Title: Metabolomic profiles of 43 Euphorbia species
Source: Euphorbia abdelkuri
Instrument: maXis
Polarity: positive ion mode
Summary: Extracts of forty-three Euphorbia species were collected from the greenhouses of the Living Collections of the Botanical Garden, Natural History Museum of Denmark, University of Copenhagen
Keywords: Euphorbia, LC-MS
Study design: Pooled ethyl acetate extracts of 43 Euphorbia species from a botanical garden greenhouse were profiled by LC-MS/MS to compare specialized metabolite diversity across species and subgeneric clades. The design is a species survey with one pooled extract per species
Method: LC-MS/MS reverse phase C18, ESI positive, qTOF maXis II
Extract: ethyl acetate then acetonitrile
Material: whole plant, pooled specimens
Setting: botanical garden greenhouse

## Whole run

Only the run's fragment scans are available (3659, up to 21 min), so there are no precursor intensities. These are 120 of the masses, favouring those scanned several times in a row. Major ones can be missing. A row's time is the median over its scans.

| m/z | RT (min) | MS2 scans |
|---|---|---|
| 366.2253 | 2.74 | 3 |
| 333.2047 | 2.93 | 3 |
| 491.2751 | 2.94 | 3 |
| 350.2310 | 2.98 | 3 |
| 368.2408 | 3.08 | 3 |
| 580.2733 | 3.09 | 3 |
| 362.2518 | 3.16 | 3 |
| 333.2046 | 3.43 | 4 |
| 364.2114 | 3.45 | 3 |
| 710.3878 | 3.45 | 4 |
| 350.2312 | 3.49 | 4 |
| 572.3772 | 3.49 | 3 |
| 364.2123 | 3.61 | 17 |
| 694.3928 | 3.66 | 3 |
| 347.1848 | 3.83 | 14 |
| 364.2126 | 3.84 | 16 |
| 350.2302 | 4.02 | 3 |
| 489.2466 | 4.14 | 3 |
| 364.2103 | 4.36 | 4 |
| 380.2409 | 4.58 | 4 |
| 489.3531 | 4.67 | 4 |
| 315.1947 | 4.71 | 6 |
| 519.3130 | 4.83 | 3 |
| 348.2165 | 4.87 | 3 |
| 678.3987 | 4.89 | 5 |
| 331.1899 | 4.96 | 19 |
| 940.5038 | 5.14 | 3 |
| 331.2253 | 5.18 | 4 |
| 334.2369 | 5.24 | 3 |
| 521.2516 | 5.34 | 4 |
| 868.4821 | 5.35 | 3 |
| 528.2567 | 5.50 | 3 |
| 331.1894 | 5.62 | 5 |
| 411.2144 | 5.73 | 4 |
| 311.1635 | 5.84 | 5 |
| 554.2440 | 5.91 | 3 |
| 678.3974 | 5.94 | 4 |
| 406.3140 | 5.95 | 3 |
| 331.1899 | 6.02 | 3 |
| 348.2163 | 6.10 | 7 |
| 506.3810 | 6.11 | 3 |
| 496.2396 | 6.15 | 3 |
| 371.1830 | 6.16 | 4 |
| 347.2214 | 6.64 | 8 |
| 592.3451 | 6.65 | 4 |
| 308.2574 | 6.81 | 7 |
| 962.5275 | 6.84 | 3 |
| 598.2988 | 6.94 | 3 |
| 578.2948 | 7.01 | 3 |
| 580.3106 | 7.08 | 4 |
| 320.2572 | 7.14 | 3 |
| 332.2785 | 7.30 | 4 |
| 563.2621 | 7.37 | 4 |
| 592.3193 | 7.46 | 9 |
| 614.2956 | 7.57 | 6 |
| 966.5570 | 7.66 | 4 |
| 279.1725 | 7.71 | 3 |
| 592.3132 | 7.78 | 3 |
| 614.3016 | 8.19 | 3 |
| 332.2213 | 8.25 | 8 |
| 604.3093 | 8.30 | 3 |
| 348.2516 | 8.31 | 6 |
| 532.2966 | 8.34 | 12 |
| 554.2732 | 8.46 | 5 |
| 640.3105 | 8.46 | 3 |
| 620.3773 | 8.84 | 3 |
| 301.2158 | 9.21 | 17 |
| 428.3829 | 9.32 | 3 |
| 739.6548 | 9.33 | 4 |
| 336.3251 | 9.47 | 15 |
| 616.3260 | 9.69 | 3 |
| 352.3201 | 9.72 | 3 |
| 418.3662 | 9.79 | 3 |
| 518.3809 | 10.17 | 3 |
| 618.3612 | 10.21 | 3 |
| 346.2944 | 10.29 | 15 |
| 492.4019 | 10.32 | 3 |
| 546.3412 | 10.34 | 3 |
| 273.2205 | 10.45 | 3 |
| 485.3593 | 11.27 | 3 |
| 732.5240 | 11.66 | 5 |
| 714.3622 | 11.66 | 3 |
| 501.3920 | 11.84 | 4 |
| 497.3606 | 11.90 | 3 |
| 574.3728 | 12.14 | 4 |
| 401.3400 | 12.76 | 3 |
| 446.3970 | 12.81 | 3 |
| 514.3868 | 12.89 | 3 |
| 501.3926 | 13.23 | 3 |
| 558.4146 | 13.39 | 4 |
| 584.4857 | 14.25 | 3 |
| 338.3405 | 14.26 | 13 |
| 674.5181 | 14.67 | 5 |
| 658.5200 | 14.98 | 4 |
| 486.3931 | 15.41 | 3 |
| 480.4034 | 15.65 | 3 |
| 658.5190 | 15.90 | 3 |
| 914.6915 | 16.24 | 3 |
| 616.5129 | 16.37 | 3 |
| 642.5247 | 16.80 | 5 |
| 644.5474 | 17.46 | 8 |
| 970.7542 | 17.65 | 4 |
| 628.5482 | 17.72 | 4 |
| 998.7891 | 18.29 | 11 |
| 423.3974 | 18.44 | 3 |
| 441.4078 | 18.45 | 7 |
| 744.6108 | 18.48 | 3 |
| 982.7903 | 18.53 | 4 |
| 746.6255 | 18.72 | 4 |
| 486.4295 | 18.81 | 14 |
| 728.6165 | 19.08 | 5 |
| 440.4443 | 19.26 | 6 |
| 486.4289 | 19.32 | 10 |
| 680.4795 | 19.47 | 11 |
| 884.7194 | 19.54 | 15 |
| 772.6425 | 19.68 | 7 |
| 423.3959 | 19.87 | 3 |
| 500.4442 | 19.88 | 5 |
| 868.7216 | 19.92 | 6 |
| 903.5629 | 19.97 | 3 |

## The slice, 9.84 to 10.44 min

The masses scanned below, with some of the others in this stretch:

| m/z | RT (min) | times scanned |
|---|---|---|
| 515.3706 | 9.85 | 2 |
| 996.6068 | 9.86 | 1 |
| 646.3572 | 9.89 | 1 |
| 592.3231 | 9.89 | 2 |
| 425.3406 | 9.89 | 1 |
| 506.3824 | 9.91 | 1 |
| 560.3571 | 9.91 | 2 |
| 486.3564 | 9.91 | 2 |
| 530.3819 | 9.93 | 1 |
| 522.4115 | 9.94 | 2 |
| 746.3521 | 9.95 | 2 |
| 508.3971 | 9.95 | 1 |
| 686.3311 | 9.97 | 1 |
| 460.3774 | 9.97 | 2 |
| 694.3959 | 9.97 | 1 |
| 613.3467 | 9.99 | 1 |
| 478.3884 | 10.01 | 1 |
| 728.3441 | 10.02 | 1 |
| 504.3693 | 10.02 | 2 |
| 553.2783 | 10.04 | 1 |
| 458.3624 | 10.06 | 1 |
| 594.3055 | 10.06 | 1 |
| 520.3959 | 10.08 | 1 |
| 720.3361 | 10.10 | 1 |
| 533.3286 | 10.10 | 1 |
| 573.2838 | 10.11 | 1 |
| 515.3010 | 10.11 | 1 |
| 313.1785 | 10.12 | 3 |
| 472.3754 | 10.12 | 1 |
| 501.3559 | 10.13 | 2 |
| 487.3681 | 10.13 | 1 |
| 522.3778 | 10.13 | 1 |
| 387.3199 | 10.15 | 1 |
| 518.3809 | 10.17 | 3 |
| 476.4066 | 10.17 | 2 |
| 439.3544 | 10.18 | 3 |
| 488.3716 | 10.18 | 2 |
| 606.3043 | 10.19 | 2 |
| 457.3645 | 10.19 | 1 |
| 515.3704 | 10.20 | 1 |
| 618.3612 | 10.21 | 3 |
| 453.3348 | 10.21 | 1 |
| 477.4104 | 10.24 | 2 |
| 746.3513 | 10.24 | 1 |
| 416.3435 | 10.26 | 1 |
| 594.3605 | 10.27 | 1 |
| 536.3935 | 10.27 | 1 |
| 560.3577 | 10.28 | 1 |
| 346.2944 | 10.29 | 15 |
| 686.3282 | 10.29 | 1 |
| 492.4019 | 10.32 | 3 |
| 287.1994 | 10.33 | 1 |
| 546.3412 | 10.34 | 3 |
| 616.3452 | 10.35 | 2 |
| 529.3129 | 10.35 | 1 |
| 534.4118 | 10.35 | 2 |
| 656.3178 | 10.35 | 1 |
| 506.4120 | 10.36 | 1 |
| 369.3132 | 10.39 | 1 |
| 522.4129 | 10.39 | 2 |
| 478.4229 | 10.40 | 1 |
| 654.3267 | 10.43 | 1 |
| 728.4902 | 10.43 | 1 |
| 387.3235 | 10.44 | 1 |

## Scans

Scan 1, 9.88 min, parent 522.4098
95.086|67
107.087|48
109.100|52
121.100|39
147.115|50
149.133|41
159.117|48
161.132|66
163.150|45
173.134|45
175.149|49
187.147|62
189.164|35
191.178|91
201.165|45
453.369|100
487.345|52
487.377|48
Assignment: Low-mass fragments fit 109.100 C8H13+.

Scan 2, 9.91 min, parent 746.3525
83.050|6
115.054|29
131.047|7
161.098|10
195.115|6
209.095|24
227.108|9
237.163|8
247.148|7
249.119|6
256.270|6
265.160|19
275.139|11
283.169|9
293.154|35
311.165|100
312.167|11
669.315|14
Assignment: Formula C39H46F3N9OS ([M+H]+), rings plus double bonds: 20. No structure assigned.
Peaks: 161.098 C8H17OS+ | 227.108 C10H13F2N4+ | 669.315 C38H43F2N6OS+ loss of CH4FN3

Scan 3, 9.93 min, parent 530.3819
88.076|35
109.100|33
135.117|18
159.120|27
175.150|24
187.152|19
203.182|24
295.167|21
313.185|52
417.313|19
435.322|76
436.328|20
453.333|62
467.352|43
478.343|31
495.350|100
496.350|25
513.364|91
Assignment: Ion formula probably C32H52NO5+.

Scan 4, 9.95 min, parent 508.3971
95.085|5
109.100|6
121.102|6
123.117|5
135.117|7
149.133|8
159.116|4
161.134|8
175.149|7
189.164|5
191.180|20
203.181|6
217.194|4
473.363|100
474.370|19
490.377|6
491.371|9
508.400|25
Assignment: Ion formula probably C30H54NO5+. Another ion of the same compound would help confirm this.

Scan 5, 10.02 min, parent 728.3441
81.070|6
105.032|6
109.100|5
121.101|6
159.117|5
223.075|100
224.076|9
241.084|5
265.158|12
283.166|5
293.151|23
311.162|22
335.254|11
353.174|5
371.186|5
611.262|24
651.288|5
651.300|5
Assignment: C38H44F2N9O4+ fits the precursor's mass; [M+H]+ of C38H43F2N9O4. Structure not assigned.
Peaks: 105.032 C7H5O+ | 109.100 C8H13+ | 159.117 C9H16FO+ | 651.288 C37H37F2N6O3+ loss of CH7N3O

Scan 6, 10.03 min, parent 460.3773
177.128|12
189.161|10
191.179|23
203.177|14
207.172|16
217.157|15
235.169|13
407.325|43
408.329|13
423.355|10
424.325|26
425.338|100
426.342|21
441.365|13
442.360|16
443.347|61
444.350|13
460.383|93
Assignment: Precursor loses H2O + NH3 to 425.338.

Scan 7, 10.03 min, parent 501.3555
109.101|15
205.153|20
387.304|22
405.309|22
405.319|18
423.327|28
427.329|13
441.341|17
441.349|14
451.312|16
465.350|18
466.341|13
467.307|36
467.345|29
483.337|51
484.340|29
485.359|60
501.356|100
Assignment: Ion formula probably C31H49O5+.

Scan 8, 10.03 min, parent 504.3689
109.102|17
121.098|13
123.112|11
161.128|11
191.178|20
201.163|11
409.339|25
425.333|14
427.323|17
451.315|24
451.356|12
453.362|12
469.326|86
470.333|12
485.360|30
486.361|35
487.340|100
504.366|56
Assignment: No confident match or formula.

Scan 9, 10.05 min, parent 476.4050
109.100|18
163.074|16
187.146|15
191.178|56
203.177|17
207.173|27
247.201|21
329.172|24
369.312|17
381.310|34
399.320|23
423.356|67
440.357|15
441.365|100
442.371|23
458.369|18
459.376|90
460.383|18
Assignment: Ion formula probably C30H54NO3+. This scan alone may not settle the call.

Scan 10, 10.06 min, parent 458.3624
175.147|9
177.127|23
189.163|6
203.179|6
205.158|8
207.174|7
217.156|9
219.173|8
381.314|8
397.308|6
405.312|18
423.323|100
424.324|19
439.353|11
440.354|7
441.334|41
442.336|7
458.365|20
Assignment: Ion C29H48NO3+, likely [M+NH4]+ of C29H44O3; structure open.
Peaks: 175.147 C13H19+ | 177.127 C12H17O+ | 189.163 C14H21+ | 203.179 C15H23+ | 205.158 C14H21O+ | 219.173 C15H23O+ | 381.314 C27H41O+ loss of C2H7NO2 | 397.308 C27H41O2+ loss of C2H7NO | 405.312 C29H41O+ loss of 2 H2O + NH3 | 423.323 C29H43O2+ loss of H2O + NH3 | 441.334 C29H45O3+ loss of NH3 | 458.365 C29H48NO3+ precursor

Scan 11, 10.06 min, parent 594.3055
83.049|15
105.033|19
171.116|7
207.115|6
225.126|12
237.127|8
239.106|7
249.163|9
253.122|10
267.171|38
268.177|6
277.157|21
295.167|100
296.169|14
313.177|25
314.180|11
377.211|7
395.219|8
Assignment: Low-mass fragments fit 171.116 C13H15+, 83.049 C5H7O+.

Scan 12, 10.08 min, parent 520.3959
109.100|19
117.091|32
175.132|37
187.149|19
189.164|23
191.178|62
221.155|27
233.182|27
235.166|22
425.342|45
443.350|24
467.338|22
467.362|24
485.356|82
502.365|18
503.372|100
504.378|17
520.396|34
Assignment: Ion formula probably C31H54NO5+.

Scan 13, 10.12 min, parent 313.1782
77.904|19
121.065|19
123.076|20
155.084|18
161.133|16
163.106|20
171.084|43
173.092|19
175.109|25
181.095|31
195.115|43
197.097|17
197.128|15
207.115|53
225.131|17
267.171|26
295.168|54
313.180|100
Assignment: Precursor loses H2O to 295.168. Low-mass fragments fit 155.084 C12H11+.

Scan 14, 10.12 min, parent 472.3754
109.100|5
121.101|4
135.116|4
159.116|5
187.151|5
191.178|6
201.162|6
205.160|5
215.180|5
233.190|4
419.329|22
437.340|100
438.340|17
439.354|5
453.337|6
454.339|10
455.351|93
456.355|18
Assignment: Composition C30H50NO3+; not identified further.
Peaks: 109.100 C8H13+ | 135.116 C10H15+ | 159.116 C12H15+ | 201.162 C15H21+ | 419.329 C30H43O+ loss of 2 H2O + NH3 | 437.340 C30H45O2+ loss of H2O + NH3 | 455.351 C30H47O3+ loss of NH3

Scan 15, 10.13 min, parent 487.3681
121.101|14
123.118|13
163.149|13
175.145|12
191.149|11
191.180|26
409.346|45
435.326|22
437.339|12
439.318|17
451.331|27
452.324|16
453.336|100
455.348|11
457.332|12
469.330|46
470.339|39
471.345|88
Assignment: Formula candidates: C33H47N2O+ 0.27.

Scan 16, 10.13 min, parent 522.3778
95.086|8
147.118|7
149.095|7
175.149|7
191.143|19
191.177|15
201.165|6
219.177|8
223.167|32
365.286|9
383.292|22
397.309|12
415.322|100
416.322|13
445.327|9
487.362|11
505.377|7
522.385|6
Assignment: Low-mass fragments fit 95.086 C7H11+.

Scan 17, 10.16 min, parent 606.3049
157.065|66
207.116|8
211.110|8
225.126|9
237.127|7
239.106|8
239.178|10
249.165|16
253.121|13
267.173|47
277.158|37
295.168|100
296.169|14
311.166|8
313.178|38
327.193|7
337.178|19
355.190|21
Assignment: Composition C35H44NO8+; not identified further.
Peaks: 157.065 C11H9O+ | 207.116 C16H15+ | 211.110 C15H15O+ | 225.126 C16H17O+ | 239.178 C18H23+ | 253.121 C17H17O2+ | 267.173 C19H23O+ | 295.168 C20H23O2+ | 313.178 C20H25O3+ | 327.193 C21H27O3+ | 337.178 C22H25O3+ | 355.190 C25H25NO+•

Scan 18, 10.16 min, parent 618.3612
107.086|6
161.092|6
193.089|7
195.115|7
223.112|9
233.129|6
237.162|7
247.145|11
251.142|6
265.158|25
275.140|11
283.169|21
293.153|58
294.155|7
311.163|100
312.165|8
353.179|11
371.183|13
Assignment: Formula candidates: C29H57NNaO9S+ 0.13.

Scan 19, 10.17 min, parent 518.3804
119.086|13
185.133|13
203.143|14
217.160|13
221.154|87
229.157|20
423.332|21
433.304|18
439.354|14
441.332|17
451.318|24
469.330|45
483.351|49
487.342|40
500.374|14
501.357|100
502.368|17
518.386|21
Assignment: Composition C31H52NO5+; not identified further. This scan alone may not settle the call.

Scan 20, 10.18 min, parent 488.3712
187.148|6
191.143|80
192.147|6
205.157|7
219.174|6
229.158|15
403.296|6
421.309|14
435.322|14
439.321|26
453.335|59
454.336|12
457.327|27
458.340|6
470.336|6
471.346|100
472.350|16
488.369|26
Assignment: Ion C30H50NO4+, likely [M+NH4]+ of C30H46O4; structure open.

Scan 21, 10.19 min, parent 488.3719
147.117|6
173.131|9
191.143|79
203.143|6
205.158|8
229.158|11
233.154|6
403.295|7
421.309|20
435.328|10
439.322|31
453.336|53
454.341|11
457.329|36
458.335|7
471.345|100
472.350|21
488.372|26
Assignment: Ion C30H50NO4+, likely [M+NH4]+ of C30H46O4; structure open.

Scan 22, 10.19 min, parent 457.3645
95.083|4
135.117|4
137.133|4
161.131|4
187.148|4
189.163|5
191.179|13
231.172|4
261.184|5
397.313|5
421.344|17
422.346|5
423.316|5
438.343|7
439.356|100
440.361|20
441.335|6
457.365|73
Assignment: Composition C30H49O3+; not identified further. This scan alone may not settle the call.

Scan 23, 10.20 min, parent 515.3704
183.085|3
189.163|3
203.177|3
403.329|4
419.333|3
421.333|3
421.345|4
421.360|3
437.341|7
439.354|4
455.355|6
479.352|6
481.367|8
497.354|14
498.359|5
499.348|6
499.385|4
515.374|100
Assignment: Unknown.

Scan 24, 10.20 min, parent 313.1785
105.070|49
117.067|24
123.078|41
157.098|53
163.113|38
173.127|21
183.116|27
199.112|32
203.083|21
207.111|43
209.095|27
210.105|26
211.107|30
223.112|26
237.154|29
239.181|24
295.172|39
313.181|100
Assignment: Unassigned.

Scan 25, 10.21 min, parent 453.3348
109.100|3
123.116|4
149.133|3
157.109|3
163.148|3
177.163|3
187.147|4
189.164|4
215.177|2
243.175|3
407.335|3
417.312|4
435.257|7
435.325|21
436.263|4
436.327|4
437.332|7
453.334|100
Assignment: Ion formula probably C30H45O3+.

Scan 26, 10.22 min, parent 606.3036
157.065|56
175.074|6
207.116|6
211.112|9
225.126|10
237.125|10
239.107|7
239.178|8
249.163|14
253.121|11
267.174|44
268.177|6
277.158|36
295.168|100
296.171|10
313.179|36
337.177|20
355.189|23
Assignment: Ion C35H44NO8+, likely [M+NH4]+ of C35H40O8; structure open.
Peaks: 157.065 C11H9O+ | 175.074 C11H11O2+ | 207.116 C16H15+ | 225.126 C16H17O+ | 237.125 C17H17O+ | 239.178 C18H23+ | 249.163 C19H21+ | 253.121 C17H17O2+ | 277.158 C20H21O+ | 295.168 C20H23O2+ | 313.179 C20H25O3+ | 337.177 C22H25O3+ | 355.189 C22H27O4+

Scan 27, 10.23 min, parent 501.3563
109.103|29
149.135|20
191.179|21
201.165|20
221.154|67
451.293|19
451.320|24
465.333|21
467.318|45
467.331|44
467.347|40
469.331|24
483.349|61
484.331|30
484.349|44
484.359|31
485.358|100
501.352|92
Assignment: Ion formula probably C31H49O5+. This scan alone may not settle the call.

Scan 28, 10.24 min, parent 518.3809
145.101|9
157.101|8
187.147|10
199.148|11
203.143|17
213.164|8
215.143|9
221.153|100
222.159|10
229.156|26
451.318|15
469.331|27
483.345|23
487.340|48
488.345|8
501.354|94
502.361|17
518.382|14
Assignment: Ion formula probably C31H52NO5+.
Peaks: 145.101 C11H13+ | 157.101 C12H13+ | 187.147 C14H19+ | 229.156 C16H21O+ | 451.318 C30H43O3+ | 483.345 C31H47O4+ loss of H2O + NH3 | 487.340 C30H47O5+ loss of CH5N | 501.354 C31H49O5+ loss of NH3 | 502.361 C31H50O5+• | 518.382 C31H52NO5+ precursor

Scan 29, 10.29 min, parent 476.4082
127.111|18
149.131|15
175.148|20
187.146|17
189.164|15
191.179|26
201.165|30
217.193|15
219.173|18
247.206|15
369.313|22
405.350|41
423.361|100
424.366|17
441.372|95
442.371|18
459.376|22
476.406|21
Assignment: Ion C30H54NO3+, likely [M+NH4]+ of C30H50O3; structure open.
Peaks: 127.111 C8H15O+ | 187.146 C14H19+ | 217.193 C16H25+ | 219.173 C15H23O+ | 405.350 C30H45+ | 423.361 C30H47O+ loss of 2 H2O + NH3 | 441.372 C30H49O2+ loss of H2O + NH3 | 476.406 C30H54NO3+ precursor

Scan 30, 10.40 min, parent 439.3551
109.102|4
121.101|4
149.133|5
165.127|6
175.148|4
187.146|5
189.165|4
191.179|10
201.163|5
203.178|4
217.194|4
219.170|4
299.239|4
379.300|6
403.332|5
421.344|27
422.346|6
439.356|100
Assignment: Composition C30H47O2+; not identified further.
Peaks: 165.127 C11H17O+ | 175.148 C13H19+ | 187.146 C14H19+ | 201.163 C15H21+ | 203.178 C15H23+ | 217.194 C16H25+ | 403.332 C30H43+ loss of 2 H2O | 421.344 C30H45O+ loss of H2O | 439.356 C30H47O2+ precursor

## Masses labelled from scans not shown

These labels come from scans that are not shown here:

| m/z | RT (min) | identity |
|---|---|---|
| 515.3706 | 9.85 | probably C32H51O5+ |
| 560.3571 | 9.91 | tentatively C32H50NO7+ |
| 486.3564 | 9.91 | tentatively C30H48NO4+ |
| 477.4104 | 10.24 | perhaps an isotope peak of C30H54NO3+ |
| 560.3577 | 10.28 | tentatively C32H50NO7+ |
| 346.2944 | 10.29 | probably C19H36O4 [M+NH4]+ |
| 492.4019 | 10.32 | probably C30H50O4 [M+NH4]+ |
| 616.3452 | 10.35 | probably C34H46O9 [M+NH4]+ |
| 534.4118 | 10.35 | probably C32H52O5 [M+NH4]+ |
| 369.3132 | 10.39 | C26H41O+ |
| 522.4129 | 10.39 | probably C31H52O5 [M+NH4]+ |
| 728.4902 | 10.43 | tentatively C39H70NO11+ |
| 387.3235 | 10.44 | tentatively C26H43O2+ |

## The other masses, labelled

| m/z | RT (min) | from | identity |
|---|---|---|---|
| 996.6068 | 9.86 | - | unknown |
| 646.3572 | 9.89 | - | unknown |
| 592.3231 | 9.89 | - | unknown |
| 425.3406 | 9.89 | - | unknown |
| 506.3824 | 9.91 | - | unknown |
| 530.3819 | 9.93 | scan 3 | tentatively C32H52NO5+ |
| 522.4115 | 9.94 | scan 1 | unknown |
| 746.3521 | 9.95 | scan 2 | probably C39H46F3N9OS [M+H]+ |
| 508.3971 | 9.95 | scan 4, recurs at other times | tentatively C30H54NO5+ (perhaps background, or a peak's tail) |
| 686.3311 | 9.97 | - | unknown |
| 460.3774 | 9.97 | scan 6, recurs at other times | unknown (perhaps background, or a peak's tail) |
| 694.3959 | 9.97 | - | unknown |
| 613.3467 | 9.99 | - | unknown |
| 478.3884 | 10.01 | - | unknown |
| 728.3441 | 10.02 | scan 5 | probably C38H43F2N9O4 [M+H]+ |
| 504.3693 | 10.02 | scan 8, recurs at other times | unknown (perhaps background, or a peak's tail) |
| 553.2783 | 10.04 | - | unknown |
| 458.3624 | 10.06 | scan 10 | probably C29H44O3 [M+NH4]+ |
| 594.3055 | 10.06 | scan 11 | unknown |
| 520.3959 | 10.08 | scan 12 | tentatively C31H54NO5+ |
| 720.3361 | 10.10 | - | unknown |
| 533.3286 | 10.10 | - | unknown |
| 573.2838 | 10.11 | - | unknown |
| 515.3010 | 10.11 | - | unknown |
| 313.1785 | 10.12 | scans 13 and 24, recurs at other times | unknown (perhaps background, or a peak's tail) |
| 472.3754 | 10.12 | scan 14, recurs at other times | C30H50NO3+ (perhaps background, or a peak's tail) |
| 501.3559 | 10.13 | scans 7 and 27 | tentatively C31H49O5+ |
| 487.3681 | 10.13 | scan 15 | unknown |
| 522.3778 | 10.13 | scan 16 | unknown |
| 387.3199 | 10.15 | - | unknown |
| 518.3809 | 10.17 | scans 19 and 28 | probably C31H52NO5+ |
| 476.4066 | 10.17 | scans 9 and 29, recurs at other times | probably C30H50O3 [M+NH4]+ (perhaps background, or a peak's tail) |
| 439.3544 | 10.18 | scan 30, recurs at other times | C30H47O2+ (perhaps background, or a peak's tail) |
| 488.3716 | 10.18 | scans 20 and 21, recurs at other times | probably C30H46O4 [M+NH4]+ (perhaps background, or a peak's tail) |
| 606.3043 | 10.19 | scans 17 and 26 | probably C35H40O8 [M+NH4]+ |
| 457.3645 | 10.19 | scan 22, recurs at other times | probably C30H49O3+ (perhaps background, or a peak's tail) |
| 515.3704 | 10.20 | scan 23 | unknown |
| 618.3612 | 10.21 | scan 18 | unknown |
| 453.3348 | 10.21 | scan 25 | tentatively C30H45O3+ |
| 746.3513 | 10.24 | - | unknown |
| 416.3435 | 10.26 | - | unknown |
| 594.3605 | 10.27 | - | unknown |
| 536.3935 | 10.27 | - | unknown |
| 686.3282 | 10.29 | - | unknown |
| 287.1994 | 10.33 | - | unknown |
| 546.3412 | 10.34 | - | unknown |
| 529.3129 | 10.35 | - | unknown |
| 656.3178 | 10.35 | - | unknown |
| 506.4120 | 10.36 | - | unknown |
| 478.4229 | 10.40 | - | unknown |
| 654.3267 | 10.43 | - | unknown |